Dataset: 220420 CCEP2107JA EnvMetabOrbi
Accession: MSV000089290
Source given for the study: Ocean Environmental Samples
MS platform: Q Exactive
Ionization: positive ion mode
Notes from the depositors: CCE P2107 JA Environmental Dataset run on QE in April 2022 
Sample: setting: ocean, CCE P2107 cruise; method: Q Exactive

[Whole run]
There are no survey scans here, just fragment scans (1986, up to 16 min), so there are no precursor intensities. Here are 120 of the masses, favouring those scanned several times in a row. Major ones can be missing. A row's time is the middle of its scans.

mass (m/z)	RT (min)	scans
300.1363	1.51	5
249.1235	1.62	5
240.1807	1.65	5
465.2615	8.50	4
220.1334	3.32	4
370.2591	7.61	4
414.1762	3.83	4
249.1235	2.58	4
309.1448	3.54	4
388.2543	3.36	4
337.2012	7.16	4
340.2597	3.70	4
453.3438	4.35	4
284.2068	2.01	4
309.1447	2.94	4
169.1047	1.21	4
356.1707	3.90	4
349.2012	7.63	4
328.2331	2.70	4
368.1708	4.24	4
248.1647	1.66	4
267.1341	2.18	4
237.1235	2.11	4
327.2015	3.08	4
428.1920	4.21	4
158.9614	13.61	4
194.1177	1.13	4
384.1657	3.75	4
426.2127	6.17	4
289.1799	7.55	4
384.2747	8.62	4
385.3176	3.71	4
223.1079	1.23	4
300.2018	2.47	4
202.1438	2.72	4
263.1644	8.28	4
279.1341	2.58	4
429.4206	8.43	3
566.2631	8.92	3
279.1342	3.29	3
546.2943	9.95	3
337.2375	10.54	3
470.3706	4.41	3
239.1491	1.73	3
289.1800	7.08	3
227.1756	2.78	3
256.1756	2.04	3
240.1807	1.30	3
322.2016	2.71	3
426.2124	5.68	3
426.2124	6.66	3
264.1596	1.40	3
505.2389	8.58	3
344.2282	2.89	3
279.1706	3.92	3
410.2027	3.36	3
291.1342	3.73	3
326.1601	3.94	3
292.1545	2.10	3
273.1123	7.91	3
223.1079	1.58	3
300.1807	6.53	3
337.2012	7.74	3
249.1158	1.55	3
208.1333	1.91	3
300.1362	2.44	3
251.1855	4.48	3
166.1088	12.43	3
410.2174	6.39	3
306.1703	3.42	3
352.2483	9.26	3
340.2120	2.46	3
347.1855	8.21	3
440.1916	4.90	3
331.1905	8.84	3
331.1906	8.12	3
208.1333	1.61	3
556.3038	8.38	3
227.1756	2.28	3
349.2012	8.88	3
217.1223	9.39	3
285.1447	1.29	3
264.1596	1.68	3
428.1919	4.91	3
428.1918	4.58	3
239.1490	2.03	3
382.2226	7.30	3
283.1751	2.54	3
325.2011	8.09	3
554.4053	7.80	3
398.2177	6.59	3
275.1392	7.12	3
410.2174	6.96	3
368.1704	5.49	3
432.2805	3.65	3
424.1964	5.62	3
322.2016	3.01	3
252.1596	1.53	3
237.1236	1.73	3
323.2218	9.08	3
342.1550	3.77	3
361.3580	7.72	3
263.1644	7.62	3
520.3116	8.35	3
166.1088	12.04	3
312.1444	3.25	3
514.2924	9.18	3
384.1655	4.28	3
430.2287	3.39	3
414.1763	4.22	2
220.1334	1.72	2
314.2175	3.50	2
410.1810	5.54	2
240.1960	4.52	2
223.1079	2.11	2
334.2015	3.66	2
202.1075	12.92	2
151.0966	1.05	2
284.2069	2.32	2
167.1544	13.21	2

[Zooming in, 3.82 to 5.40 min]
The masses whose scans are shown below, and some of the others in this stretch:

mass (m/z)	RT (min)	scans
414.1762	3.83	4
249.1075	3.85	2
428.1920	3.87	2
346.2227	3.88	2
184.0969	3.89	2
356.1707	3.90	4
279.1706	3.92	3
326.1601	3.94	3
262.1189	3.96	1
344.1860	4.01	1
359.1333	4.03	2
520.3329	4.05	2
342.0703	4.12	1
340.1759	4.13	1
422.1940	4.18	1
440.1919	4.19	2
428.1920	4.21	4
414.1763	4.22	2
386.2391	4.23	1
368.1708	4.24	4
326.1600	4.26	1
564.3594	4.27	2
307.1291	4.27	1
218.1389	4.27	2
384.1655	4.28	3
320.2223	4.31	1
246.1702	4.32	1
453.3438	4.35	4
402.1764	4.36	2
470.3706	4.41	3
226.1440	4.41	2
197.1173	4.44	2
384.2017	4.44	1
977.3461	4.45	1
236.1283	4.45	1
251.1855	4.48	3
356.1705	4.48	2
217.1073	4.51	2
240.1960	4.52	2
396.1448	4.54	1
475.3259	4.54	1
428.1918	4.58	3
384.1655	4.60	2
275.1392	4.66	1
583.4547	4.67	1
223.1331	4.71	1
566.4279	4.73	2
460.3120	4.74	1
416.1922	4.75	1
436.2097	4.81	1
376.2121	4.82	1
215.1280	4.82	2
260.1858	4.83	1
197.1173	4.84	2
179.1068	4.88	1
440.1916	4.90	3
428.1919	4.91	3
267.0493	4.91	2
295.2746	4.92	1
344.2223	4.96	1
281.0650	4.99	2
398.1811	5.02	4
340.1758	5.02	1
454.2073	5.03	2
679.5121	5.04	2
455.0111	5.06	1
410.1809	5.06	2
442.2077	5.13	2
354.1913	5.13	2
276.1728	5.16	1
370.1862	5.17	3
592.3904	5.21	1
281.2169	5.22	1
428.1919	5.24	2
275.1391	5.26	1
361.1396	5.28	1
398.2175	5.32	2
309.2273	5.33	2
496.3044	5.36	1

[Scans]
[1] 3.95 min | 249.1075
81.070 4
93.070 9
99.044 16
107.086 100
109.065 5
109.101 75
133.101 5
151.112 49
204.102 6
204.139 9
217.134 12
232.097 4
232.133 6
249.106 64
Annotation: By mass alone: 109.101 C8H13+, 107.086 C8H11+, 99.044 C5H7O2+, 93.070 C7H9+. Ranked ion formulas (unconfirmed): C11H22O2PS+, score 0.16. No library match.

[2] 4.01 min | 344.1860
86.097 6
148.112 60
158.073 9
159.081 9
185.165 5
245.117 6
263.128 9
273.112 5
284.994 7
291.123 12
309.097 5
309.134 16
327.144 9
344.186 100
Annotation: Tentative composition C20H26NO4+. This spectrum alone may not be enough to confirm it.

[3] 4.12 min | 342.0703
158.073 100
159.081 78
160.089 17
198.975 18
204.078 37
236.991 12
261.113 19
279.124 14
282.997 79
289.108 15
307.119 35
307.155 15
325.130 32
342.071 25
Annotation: Precursor loses C3H9N to 282.997. Assigned product ions: 282.997 C12H12BrO3+, 236.991 C11H10BrO+, 198.975 C8H8BrO+, 159.081 C11H11O+. Tentative composition C15H21BrNO3+.

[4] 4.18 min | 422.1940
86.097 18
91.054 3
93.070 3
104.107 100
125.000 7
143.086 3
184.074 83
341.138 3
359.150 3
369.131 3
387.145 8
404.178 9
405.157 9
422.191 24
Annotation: By mass alone: 104.107 C5H14NO+, 86.097 C5H12N+. Commonly read as 104.107 (choline), though other structures fit. Ranked ion formulas (unconfirmed): C18H33NO8P+, score 0.17. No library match.

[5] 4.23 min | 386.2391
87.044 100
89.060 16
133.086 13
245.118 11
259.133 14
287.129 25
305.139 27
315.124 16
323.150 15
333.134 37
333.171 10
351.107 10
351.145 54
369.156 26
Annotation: Likely formula C16H32O9 ([M+NH4]+, ion C16H36NO9+). Some main peaks are unassigned, so the spectrum may be mixed.

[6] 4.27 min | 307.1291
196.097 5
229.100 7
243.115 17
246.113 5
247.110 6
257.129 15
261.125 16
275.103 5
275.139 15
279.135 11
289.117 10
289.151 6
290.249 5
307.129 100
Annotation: Precursor loses CO to 279.135, CH4O to 275.103, CH2O2 to 261.125. Fragments: 279.135 C14H19N2O4+, 275.103 C14H15N2O4+, 246.113 C14H16NO3+, 196.097 C10H14NO3+. Tentative composition C15H19N2O5+.

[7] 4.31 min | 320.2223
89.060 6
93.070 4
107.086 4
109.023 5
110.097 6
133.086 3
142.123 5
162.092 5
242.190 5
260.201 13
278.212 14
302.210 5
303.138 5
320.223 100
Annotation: Precursor loses C2H2O to 278.212, C2H4O2 to 260.201. Likely formula C19H29NO3 ([M+H]+, ion C19H30NO3+).

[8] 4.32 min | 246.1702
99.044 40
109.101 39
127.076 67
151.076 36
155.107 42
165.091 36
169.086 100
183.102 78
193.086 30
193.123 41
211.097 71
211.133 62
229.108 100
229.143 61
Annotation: Precursor loses NH3 to 229.143, H2O + NH3 to 211.133, C3H9NO2 to 155.107. Likely formula C12H20O4 ([M+NH4]+, ion C12H24NO4+).

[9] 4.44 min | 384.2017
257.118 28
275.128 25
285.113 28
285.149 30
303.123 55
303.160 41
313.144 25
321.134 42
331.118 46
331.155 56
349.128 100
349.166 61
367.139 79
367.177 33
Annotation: Precursor loses H2O + NH3 to 349.166. Likely formula C19H26O7 ([M+NH4]+, ion C19H30NO7+).

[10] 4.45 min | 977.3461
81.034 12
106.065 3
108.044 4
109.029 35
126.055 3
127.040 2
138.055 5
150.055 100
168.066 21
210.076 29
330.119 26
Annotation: By mass alone: 168.066 C8H10NO3+, 138.055 C7H8NO2+, 109.029 C6H5O2+, 81.034 C5H5O+. No confident formula. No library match.

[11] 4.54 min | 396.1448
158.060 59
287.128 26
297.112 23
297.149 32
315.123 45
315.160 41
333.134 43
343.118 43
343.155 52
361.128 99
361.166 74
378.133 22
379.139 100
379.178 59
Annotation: No confident formula. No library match.

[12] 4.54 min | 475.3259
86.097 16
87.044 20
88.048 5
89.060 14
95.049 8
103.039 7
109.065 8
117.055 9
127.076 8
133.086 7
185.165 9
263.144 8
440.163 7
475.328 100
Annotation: [M+Na]+ of C24H44N4O4; best candidate, uncertain: O=C1CCCCC(=O)NCCCCCCNC(=O)CCCCC(=O)NCCCCCCN1. Class: Lactams. Another ion of the same compound would help confirm this.

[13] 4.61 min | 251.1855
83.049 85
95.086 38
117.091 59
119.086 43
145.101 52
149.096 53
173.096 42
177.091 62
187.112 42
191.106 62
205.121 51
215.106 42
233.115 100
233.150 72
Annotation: By mass alone: 117.091 C6H13O2+. No confident formula. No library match.

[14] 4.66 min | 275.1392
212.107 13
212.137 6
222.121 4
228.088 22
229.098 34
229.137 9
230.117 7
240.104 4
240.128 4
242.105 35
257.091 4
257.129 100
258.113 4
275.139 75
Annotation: Precursor loses H2O to 257.129, C2H6O to 229.098. Fragment formulas: 257.129 C15H17N2O2+, 229.098 C13H13N2O2+, 212.107 C14H14NO+. Likely formula C15H18N2O3 ([M+H]+, ion C15H19N2O3+).

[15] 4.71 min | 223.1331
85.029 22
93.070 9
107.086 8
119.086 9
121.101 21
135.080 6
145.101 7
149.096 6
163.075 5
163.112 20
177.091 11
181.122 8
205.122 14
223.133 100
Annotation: Precursor loses H2O to 205.122, C2H2O to 181.122, C2H6O to 177.091, C2H4O2 to 163.112. Ion formula C13H19O3+; adduct and structure open. This scan alone may not settle the call.

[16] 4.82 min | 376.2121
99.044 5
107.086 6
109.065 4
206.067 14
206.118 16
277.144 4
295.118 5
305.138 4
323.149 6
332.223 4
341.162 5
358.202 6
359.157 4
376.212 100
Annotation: Precursor loses H2O to 358.202, CO2 to 332.223. Assigned product ions: 358.202 C21H28NO4+, 305.138 C17H21O5+, 206.118 C12H16NO2+, 109.065 C7H9O+, 107.086 C8H11+, 99.044 C5H7O2+. Tentative composition C21H30NO5+.

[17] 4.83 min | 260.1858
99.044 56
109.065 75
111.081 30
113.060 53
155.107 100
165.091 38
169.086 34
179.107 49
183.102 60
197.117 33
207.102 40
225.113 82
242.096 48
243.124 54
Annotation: Likely formula C13H22O4 ([M+NH4]+, ion C13H26NO4+).

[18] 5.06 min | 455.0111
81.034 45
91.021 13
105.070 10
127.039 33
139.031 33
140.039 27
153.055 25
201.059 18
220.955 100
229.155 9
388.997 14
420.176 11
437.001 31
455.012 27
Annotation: Precursor loses H2O to 437.001. By mass alone: 153.055 C8H9O3+, 127.039 C6H7O3+, 105.070 C8H9+, 81.034 C5H5O+. No confident formula. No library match.

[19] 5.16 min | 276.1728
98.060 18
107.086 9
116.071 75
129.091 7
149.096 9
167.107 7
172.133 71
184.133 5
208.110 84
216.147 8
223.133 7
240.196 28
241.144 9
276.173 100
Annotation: Precursor loses HCl to 240.196, C5H8 to 208.110. By mass alone: 172.133 C9H18NO2+, 167.107 C10H15O2+, 116.071 C5H10NO2+, 107.086 C8H11+, 98.060 C5H8NO+. No confident formula. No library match.

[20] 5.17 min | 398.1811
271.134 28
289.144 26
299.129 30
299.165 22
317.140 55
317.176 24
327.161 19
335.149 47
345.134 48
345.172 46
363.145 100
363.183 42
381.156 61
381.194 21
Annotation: Likely formula C19H24O8 ([M+NH4]+, ion C19H28NO8+).

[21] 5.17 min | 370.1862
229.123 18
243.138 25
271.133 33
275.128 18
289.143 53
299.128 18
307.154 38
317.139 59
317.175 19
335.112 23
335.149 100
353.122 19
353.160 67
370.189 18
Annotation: Likely formula C18H24O7 ([M+NH4]+, ion C18H28NO7+).

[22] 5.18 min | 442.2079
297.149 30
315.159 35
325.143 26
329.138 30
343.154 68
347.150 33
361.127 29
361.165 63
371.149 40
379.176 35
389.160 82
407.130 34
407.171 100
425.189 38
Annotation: Likely formula C21H28O9 ([M+NH4]+, ion C21H32NO9+).

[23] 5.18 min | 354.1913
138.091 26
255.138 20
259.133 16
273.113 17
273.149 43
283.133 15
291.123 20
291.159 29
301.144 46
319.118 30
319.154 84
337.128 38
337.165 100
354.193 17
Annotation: Fragments: 337.165 C18H25O6+, 319.154 C18H23O5+, 301.144 C18H21O4+. Ion formula C18H28NO6+; adduct and structure open.

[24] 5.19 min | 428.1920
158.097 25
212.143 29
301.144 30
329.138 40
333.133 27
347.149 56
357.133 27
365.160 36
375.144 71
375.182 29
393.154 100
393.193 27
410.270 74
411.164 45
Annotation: Ion formula C20H30NO9+; adduct and structure open.

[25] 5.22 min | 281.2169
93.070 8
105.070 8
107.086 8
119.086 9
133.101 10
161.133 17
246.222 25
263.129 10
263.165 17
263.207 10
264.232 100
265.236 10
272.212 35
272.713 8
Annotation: No confident formula. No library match.

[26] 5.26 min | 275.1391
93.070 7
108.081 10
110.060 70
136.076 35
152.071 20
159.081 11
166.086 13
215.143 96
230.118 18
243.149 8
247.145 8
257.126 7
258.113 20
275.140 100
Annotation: Precursor loses NH3 to 258.113, CH3NO to 230.118. Ion formula C15H19N2O3+; adduct and structure open.

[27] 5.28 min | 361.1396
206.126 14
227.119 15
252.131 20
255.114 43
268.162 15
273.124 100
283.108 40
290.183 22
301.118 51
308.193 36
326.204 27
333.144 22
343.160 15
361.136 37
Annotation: Precursor loses CO to 333.144, C2H4O2 to 301.118. Likely formula C18H20N2O6 ([M+H]+, ion C18H21N2O6+).

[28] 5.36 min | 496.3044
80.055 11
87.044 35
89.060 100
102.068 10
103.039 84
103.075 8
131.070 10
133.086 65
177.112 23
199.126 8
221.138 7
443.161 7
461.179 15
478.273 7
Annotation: Tentative composition C23H47NO8P+. This spectrum alone may not be enough to confirm it.

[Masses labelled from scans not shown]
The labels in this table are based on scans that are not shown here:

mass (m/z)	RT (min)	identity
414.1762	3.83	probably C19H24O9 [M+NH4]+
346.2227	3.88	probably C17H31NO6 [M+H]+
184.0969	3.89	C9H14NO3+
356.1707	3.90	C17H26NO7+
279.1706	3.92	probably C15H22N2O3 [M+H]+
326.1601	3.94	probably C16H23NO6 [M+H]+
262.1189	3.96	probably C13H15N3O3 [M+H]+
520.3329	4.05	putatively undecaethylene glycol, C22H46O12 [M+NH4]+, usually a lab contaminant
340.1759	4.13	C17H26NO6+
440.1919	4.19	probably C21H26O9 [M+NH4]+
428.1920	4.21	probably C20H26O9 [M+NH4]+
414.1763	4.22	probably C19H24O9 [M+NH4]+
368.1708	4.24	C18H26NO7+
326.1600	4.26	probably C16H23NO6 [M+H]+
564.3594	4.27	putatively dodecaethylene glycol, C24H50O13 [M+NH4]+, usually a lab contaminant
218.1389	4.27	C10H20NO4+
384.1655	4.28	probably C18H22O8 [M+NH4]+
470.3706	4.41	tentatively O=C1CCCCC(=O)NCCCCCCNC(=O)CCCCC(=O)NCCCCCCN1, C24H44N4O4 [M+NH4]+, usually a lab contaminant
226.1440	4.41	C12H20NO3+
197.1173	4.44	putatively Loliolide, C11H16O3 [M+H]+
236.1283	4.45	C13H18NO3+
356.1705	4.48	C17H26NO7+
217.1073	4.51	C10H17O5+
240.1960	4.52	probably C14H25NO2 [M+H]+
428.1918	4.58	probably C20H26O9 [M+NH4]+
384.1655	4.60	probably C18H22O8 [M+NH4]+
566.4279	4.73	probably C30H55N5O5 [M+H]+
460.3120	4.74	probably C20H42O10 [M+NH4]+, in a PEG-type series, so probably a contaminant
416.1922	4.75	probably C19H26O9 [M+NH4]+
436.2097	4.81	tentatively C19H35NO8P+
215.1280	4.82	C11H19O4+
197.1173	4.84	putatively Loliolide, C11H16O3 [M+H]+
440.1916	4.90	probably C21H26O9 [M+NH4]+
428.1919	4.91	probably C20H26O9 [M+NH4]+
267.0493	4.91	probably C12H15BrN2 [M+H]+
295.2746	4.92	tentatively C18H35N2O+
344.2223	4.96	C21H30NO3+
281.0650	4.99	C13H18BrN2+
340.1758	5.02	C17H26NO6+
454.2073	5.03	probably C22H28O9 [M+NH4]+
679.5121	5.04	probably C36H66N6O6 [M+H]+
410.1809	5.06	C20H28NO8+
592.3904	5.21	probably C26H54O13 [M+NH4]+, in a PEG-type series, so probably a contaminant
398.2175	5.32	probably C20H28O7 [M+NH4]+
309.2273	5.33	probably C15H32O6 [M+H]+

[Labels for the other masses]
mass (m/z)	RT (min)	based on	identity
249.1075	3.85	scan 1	no label
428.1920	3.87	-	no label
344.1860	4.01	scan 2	tentatively C20H26NO4+
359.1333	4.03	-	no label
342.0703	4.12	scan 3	tentatively C15H21BrNO3+
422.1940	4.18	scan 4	no label
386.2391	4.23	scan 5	probably C16H32O9 [M+NH4]+ (the spectrum may be mixed)
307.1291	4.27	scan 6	tentatively C15H19N2O5+
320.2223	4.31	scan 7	probably C19H29NO3 [M+H]+
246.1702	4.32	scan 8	probably C12H20O4 [M+NH4]+
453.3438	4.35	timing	probably [M+H]+ of the molecule that gives 470.3706 (tentatively O=C1CCCCC(=O)NCCCCCCNC(=O)CCCCC(=O)NCCCCCCN1), usually a lab contaminant
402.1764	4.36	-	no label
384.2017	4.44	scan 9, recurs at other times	probably C19H26O7 [M+NH4]+ (perhaps background, or a peak's tail)
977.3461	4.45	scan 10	no label
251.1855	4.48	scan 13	no label
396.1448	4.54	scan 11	no label
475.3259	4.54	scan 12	tentatively O=C1CCCCC(=O)NCCCCCCNC(=O)CCCCC(=O)NCCCCCCN1, C24H44N4O4 [M+Na]+, usually a lab contaminant
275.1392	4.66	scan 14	probably C15H18N2O3 [M+H]+
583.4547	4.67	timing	probably [M+NH4]+ of the molecule that gives 566.4279 (C30H55N5O5)
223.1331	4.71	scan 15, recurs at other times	probably C13H19O3+ (perhaps background, or a peak's tail)
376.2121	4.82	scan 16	tentatively C21H30NO5+
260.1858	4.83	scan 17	probably C13H22O4 [M+NH4]+
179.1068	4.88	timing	probably [M+H-H2O]+ of the molecule that gives 197.1173 (putatively Loliolide)
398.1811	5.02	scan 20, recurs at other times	probably C19H24O8 [M+NH4]+ (perhaps background, or a peak's tail)
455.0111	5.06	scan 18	no label
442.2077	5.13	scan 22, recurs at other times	probably C21H28O9 [M+NH4]+ (perhaps background, or a peak's tail)
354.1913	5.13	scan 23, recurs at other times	C18H28NO6+ (perhaps background, or a peak's tail)
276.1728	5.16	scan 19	no label
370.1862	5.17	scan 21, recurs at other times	probably C18H24O7 [M+NH4]+ (perhaps background, or a peak's tail)
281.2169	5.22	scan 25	no label
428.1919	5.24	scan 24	C20H30NO9+
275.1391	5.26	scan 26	C15H19N2O3+
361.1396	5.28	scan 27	probably C18H20N2O6 [M+H]+
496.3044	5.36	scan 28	tentatively C23H47NO8P+

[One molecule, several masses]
- At 4.41 min, 2 masses probably come from one molecule, tentatively O=C1CCCCC(=O)NCCCCCCNC(=O)CCCCC(=O)NCCCCCCN1 (C24H44N4O4), usually a lab contaminant: 470.3706 [M+NH4]+ and 453.3438 [M+H]+.
- At 4.73 min, 2 masses probably come from one molecule, C30H55N5O5: 566.4279 [M+H]+ and 583.4547 [M+NH4]+.
- At 4.84 min, 2 masses probably come from one molecule, putatively Loliolide (C11H16O3): 197.1173 [M+H]+ and 179.1068 [M+H-H2O]+.